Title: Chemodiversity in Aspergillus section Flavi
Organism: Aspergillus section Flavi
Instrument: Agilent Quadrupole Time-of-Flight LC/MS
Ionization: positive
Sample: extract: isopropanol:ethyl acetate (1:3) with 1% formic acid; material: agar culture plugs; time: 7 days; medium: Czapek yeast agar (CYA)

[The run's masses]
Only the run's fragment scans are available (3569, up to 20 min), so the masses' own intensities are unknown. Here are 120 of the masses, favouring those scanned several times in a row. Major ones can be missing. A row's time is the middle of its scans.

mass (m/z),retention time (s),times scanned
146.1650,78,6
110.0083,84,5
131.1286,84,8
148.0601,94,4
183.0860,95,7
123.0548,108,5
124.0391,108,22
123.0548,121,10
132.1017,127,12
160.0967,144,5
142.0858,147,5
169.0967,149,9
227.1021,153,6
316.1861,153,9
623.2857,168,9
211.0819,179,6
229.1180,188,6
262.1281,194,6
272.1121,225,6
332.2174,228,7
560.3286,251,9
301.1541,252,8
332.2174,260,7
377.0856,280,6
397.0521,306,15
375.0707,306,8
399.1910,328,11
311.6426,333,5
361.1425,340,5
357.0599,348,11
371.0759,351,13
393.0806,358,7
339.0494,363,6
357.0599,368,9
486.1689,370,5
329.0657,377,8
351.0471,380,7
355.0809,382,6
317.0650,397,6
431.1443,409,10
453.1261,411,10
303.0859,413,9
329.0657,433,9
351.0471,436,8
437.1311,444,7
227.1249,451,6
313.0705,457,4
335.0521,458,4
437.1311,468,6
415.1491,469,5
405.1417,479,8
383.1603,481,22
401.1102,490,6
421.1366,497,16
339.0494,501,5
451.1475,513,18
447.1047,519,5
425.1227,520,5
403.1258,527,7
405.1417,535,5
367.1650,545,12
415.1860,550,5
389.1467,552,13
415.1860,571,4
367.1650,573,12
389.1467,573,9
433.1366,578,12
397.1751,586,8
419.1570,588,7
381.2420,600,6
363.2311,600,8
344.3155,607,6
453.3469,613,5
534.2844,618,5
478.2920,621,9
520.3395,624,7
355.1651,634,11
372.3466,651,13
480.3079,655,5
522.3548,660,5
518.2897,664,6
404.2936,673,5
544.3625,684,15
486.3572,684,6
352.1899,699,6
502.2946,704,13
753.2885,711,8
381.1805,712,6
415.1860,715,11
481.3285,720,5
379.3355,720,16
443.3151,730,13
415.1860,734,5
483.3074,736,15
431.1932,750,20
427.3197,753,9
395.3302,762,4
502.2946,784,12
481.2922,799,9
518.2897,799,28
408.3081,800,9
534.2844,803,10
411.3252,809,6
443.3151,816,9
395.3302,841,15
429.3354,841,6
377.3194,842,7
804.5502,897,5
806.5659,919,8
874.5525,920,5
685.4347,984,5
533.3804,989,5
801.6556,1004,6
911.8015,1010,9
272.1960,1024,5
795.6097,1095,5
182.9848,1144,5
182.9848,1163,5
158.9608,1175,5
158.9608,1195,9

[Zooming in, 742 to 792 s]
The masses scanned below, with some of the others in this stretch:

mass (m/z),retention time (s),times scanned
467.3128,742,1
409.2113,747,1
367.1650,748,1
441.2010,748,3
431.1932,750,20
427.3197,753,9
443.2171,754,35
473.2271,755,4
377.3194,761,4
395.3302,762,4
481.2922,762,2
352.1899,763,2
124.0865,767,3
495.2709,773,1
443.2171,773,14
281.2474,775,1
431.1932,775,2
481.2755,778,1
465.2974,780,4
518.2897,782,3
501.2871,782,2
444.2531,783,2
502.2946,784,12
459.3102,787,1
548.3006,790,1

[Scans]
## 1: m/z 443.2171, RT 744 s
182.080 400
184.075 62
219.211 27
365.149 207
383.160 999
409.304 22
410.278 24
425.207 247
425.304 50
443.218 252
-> The ion is C24H31N2O6+. Estimated probability 0.96.
Peak assignments: m/z 182.080 C9H12NO3+; m/z 184.075 C12H10NO+; m/z 365.149 C21H21N2O4+; m/z 383.160 C21H23N2O5+; m/z 425.207 C24H29N2O5+; m/z 443.218 C24H31N2O6+ precursor

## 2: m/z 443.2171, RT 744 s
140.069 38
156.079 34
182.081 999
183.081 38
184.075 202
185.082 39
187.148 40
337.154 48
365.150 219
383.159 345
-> The ion is C24H31N2O6+. Estimated probability 0.95.
Peak assignments: m/z 182.081 C9H12NO3+; m/z 184.075 C12H10NO+; m/z 337.154 C20H21N2O3+; m/z 365.150 C21H21N2O4+; m/z 383.159 C21H23N2O5+

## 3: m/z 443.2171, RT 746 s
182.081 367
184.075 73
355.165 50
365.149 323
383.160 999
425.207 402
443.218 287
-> The ion is C24H31N2O6+. Estimated probability 0.96.
Peak assignments: m/z 182.081 C9H12NO3+; m/z 184.075 C12H10NO+; m/z 355.165 C20H23N2O4+; m/z 365.149 C21H21N2O4+; m/z 383.160 C21H23N2O5+; m/z 425.207 C24H29N2O5+; m/z 443.218 C24H31N2O6+ precursor

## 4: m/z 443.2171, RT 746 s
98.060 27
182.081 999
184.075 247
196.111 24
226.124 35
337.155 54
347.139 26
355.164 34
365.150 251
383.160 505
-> The ion is C24H31N2O6+. Estimated probability 0.95.
Peak assignments: m/z 182.081 C9H12NO3+; m/z 184.075 C12H10NO+; m/z 337.155 C20H21N2O3+; m/z 365.150 C21H21N2O4+; m/z 383.160 C21H23N2O5+

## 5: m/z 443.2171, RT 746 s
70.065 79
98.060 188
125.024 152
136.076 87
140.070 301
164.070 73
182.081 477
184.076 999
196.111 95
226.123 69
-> Formula candidates: C24H31N2O6+, score 0.70. Top candidate: [M+H]+ of C24H30N2O6. Under C24H31N2O6+: fragments: 226.123 C15H16NO+, 196.111 C14H14N+, 184.076 C12H10NO+, 182.081 C9H12NO3+, 164.070 C9H10NO2+, 140.070 C7H10NO2+, 136.076 C8H10NO+, 125.024 C6H5O3+, 98.060 C5H8NO+, 70.065 C4H8N+. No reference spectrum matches.

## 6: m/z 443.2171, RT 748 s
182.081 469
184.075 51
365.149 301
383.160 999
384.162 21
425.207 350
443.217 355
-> The ion is C24H31N2O6+. Estimated probability 0.96.
Peak assignments: m/z 182.081 C9H12NO3+; m/z 184.075 C12H10NO+; m/z 365.149 C21H21N2O4+; m/z 383.160 C21H23N2O5+; m/z 425.207 C24H29N2O5+; m/z 443.217 C24H31N2O6+ precursor

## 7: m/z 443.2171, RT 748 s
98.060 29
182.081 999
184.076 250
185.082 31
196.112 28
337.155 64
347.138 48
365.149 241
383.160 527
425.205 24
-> The ion is C24H31N2O6+. Estimated probability 0.95.
Peak assignments: m/z 182.081 C9H12NO3+; m/z 184.076 C12H10NO+; m/z 337.155 C20H21N2O3+; m/z 347.138 C21H19N2O3+; m/z 365.149 C21H21N2O4+; m/z 383.160 C21H23N2O5+

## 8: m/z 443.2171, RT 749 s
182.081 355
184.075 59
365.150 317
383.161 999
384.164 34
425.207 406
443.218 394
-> The ion is C24H31N2O6+. Estimated probability 0.96.
Peak assignments: m/z 182.081 C9H12NO3+; m/z 184.075 C12H10NO+; m/z 365.150 C21H21N2O4+; m/z 383.161 C21H23N2O5+; m/z 425.207 C24H29N2O5+; m/z 443.218 C24H31N2O6+ precursor

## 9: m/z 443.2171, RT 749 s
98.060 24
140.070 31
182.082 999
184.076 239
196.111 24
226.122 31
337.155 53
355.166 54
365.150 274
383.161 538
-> The ion is C24H31N2O6+. Estimated probability 0.95.
Peak assignments: m/z 182.082 C9H12NO3+; m/z 184.076 C12H10NO+; m/z 337.155 C20H21N2O3+; m/z 365.150 C21H21N2O4+; m/z 383.161 C21H23N2O5+

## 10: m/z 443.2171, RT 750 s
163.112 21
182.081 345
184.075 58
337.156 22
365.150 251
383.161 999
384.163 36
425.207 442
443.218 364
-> The ion is C24H31N2O6+. Estimated probability 0.96.
Peak assignments: m/z 182.081 C9H12NO3+; m/z 184.075 C12H10NO+; m/z 365.150 C21H21N2O4+; m/z 383.161 C21H23N2O5+; m/z 425.207 C24H29N2O5+; m/z 443.218 C24H31N2O6+ precursor

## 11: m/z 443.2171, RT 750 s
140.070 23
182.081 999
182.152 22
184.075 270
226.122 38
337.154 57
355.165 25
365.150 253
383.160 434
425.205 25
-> The ion is C24H31N2O6+. Estimated probability 0.95.
Peak assignments: m/z 182.081 C9H12NO3+; m/z 184.075 C12H10NO+; m/z 337.154 C20H21N2O3+; m/z 365.150 C21H21N2O4+; m/z 383.160 C21H23N2O5+

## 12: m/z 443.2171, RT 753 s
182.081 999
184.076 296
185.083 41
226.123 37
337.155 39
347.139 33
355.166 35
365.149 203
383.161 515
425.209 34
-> The ion is C24H31N2O6+. Estimated probability 0.95.
Peak assignments: m/z 182.081 C9H12NO3+; m/z 184.076 C12H10NO+; m/z 365.149 C21H21N2O4+; m/z 383.161 C21H23N2O5+

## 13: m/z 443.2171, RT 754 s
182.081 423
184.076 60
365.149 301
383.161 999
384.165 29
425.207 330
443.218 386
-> The ion is C24H31N2O6+. Estimated probability 0.96.
Peak assignments: m/z 182.081 C9H12NO3+; m/z 184.076 C12H10NO+; m/z 365.149 C21H21N2O4+; m/z 383.161 C21H23N2O5+; m/z 425.207 C24H29N2O5+; m/z 443.218 C24H31N2O6+ precursor

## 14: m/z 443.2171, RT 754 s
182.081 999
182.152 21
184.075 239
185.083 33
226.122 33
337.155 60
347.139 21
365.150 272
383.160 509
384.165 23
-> The ion is C24H31N2O6+. Estimated probability 0.95.
Peak assignments: m/z 182.081 C9H12NO3+; m/z 184.075 C12H10NO+; m/z 337.155 C20H21N2O3+; m/z 365.150 C21H21N2O4+; m/z 383.160 C21H23N2O5+

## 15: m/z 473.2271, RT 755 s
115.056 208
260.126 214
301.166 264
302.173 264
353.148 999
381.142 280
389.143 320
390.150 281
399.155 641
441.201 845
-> The ion is C25H33N2O7+. Estimated probability 0.95.
Peak assignments: m/z 301.166 C18H23NO3+•; m/z 302.173 C18H24NO3+; m/z 353.148 C20H21N2O4+; m/z 399.155 C21H23N2O6+; m/z 441.201 C24H29N2O6+

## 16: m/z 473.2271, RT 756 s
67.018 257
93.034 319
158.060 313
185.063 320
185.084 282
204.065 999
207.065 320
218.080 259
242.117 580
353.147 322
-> The ion is C25H33N2O7+. This scan alone may not settle the call. Estimated probability 0.93.
Peak assignments: m/z 67.018 C4H3O+; m/z 93.034 C6H5O+; m/z 158.060 C10H8NO+; m/z 204.065 C11H10NO3+; m/z 207.065 C11H11O4+; m/z 218.080 C12H12NO3+; m/z 242.117 C15H16NO2+; m/z 353.147 C20H21N2O4+

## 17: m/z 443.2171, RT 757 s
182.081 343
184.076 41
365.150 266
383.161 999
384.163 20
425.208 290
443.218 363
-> The ion is C24H31N2O6+. Estimated probability 0.96.
Peak assignments: m/z 182.081 C9H12NO3+; m/z 184.076 C12H10NO+; m/z 365.150 C21H21N2O4+; m/z 383.161 C21H23N2O5+; m/z 425.208 C24H29N2O5+; m/z 443.218 C24H31N2O6+ precursor

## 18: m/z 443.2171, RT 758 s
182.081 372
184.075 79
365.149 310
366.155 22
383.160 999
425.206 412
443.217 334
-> The ion is C24H31N2O6+. Estimated probability 0.96.
Peak assignments: m/z 182.081 C9H12NO3+; m/z 184.075 C12H10NO+; m/z 365.149 C21H21N2O4+; m/z 383.160 C21H23N2O5+; m/z 425.206 C24H29N2O5+; m/z 443.217 C24H31N2O6+ precursor

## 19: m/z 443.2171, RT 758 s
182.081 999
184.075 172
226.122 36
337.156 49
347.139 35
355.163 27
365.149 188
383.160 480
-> The ion is C24H31N2O6+. Estimated probability 0.95.
Peak assignments: m/z 182.081 C9H12NO3+; m/z 184.075 C12H10NO+; m/z 365.149 C21H21N2O4+; m/z 383.160 C21H23N2O5+

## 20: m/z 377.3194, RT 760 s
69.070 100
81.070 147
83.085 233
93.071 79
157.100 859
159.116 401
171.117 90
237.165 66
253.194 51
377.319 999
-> The ion is C28H41+. Estimated probability 0.99.
Peak assignments: m/z 69.070 C5H9+; m/z 81.070 C6H9+; m/z 83.085 C6H11+; m/z 157.100 C12H13+; m/z 159.116 C12H15+; m/z 171.117 C13H15+; m/z 253.194 C19H25+; m/z 377.319 C28H41+ precursor
Chance of each structure for C28H44O2 [M+H-2H2O]+: CC1=C(C=CC2=CCCC3(C)C2CCC3C(C)C=CC(C)C(C)C)CC(O)CC1O: 6%; CC(C)C(C)C=CC(C)C1CCC2C3=C(CCC21C)C1(C)CCC(O)CC1(O)C=C3 (in silico): 5%; other: 89%

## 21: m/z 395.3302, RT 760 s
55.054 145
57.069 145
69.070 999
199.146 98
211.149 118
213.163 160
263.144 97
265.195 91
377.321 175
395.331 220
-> The ion is C28H43O+. Estimated probability 0.98.
Peak assignments: m/z 55.054 C4H7+; m/z 57.069 C4H9+; m/z 69.070 C5H9+; m/z 213.163 C16H21+; m/z 265.195 C20H25+; m/z 377.321 C28H41+; m/z 395.331 C28H43O+ precursor

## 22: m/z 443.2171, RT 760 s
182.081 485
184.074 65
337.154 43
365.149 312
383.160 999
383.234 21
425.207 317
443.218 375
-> The ion is C24H31N2O6+. Estimated probability 0.96.
Peak assignments: m/z 182.081 C9H12NO3+; m/z 337.154 C20H21N2O3+; m/z 365.149 C21H21N2O4+; m/z 383.160 C21H23N2O5+; m/z 425.207 C24H29N2O5+; m/z 443.218 C24H31N2O6+ precursor

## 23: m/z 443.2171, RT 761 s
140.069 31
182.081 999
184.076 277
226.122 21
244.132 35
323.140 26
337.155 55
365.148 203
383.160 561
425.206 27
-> The ion is C24H31N2O6+. Estimated probability 0.95.
Peak assignments: m/z 182.081 C9H12NO3+; m/z 184.076 C12H10NO+; m/z 337.155 C20H21N2O3+; m/z 365.148 C21H21N2O4+; m/z 383.160 C21H23N2O5+

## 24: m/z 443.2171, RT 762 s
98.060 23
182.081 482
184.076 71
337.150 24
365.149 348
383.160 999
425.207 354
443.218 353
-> The ion is C24H31N2O6+. Estimated probability 0.96.
Peak assignments: m/z 182.081 C9H12NO3+; m/z 184.076 C12H10NO+; m/z 365.149 C21H21N2O4+; m/z 383.160 C21H23N2O5+; m/z 425.207 C24H29N2O5+; m/z 443.218 C24H31N2O6+ precursor

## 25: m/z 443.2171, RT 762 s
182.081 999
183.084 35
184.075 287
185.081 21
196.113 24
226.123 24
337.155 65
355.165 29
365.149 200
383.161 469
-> The ion is C24H31N2O6+. Estimated probability 0.95.
Peak assignments: m/z 182.081 C9H12NO3+; m/z 184.075 C12H10NO+; m/z 337.155 C20H21N2O3+; m/z 365.149 C21H21N2O4+; m/z 383.161 C21H23N2O5+

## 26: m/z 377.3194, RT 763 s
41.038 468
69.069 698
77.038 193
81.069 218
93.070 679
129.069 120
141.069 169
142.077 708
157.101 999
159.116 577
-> The ion is C28H41+. Estimated probability 0.93.
Peak assignments: m/z 41.038 C3H5+; m/z 69.069 C5H9+; m/z 77.038 C6H5+; m/z 81.069 C6H9+; m/z 93.070 C7H9+; m/z 129.069 C10H9+; m/z 141.069 C11H9+; m/z 142.077 C11H10+•; m/z 157.101 C12H13+; m/z 159.116 C12H15+

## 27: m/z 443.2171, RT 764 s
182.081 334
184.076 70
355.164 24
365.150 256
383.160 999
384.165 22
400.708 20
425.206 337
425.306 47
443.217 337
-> The ion is C24H31N2O6+. Estimated probability 0.96.
Peak assignments: m/z 182.081 C9H12NO3+; m/z 184.076 C12H10NO+; m/z 365.150 C21H21N2O4+; m/z 383.160 C21H23N2O5+; m/z 425.206 C24H29N2O5+; m/z 443.217 C24H31N2O6+ precursor

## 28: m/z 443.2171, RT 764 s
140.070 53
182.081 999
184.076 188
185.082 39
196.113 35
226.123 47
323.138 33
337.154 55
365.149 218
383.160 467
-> The ion is C24H31N2O6+. Estimated probability 0.95.
Peak assignments: m/z 140.070 C7H10NO2+; m/z 182.081 C9H12NO3+; m/z 184.076 C12H10NO+; m/z 226.123 C15H16NO+; m/z 337.154 C20H21N2O3+; m/z 365.149 C21H21N2O4+; m/z 383.160 C21H23N2O5+

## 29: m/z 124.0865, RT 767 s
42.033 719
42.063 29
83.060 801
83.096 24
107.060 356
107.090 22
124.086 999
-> The ion is C6H10N3+. Estimated probability 1.00.
Peak assignments: m/z 42.033 C2H4N+; m/z 83.060 C4H7N2+; m/z 107.060 C6H7N2+; m/z 124.086 C6H10N3+ precursor

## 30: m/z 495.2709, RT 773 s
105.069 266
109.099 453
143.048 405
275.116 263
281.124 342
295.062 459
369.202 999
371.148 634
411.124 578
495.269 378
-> Tentative composition C28H40NaO6+.

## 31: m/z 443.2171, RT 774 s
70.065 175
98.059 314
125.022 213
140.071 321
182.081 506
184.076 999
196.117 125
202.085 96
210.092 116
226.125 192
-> Formula candidates: C24H31N2O6+, score 0.54. Top candidate: [M+H]+ of C24H30N2O6. Under C24H31N2O6+: assigned ions: 210.092 C14H12NO+, 202.085 C12H12NO2+, 196.117 C7H18NO5+, 184.076 C12H10NO+, 182.081 C9H12NO3+, 140.071 C7H10NO2+, 125.022 C6H5O3+, 98.059 C5H8NO+, 70.065 C4H8N+. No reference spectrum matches.

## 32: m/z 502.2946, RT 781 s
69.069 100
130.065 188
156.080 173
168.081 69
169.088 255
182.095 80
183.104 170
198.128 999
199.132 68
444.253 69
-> C32H40NO4+; most likely C32H39NO4 as [M+H]+. No structure assigned. Estimated probability 0.97. Likely class: Naphthopyrans.
Peak assignments: m/z 69.069 C5H9+; m/z 130.065 C9H8N+; m/z 156.080 C11H10N+; m/z 168.081 C12H10N+; m/z 169.088 C12H11N+•; m/z 182.095 C13H12N+; m/z 183.104 C13H13N+•; m/z 198.128 C14H16N+; m/z 444.253 C29H34NO3+

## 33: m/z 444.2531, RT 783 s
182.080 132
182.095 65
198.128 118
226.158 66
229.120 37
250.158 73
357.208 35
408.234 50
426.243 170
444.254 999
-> Precursor loses H2O to 426.243. Formula: undetermined. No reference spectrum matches.

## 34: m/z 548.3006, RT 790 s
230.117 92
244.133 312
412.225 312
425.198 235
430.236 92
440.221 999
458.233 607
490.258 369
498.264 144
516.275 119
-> Precursor loses CH4O to 516.275. Formula candidates: C28H47NNaO6S+, score 0.08. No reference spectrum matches.

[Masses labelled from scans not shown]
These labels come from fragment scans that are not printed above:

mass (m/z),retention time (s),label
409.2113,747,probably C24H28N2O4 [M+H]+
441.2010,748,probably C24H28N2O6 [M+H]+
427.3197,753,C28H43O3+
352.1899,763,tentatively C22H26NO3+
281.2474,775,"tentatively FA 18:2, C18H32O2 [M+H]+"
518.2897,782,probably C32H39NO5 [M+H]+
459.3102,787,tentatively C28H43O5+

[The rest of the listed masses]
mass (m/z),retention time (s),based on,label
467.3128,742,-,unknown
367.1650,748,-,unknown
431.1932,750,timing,probably [M+Na]+ of the molecule that gives 409.2113 (C24H28N2O4)
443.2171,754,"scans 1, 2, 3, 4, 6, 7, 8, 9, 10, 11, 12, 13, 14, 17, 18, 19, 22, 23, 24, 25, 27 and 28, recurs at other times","C24H31N2O6+ (perhaps background, or a peak's tail)"
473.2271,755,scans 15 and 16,C25H33N2O7+
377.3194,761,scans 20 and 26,C28H41+
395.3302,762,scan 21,C28H43O+
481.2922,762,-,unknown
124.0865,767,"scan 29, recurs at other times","C6H10N3+ (perhaps background, or a peak's tail)"
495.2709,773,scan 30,tentatively C28H40NaO6+
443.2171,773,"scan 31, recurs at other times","unknown (perhaps background, or a peak's tail)"
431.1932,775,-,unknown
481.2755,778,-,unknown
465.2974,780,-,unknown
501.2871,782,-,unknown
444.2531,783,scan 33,unknown
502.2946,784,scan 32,probably C32H39NO4 [M+H]+
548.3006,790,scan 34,unknown

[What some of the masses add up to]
- At 747 s, 2 masses probably come from one molecule, C24H28N2O4: 409.2113 [M+H]+ and 431.1932 [M+Na]+.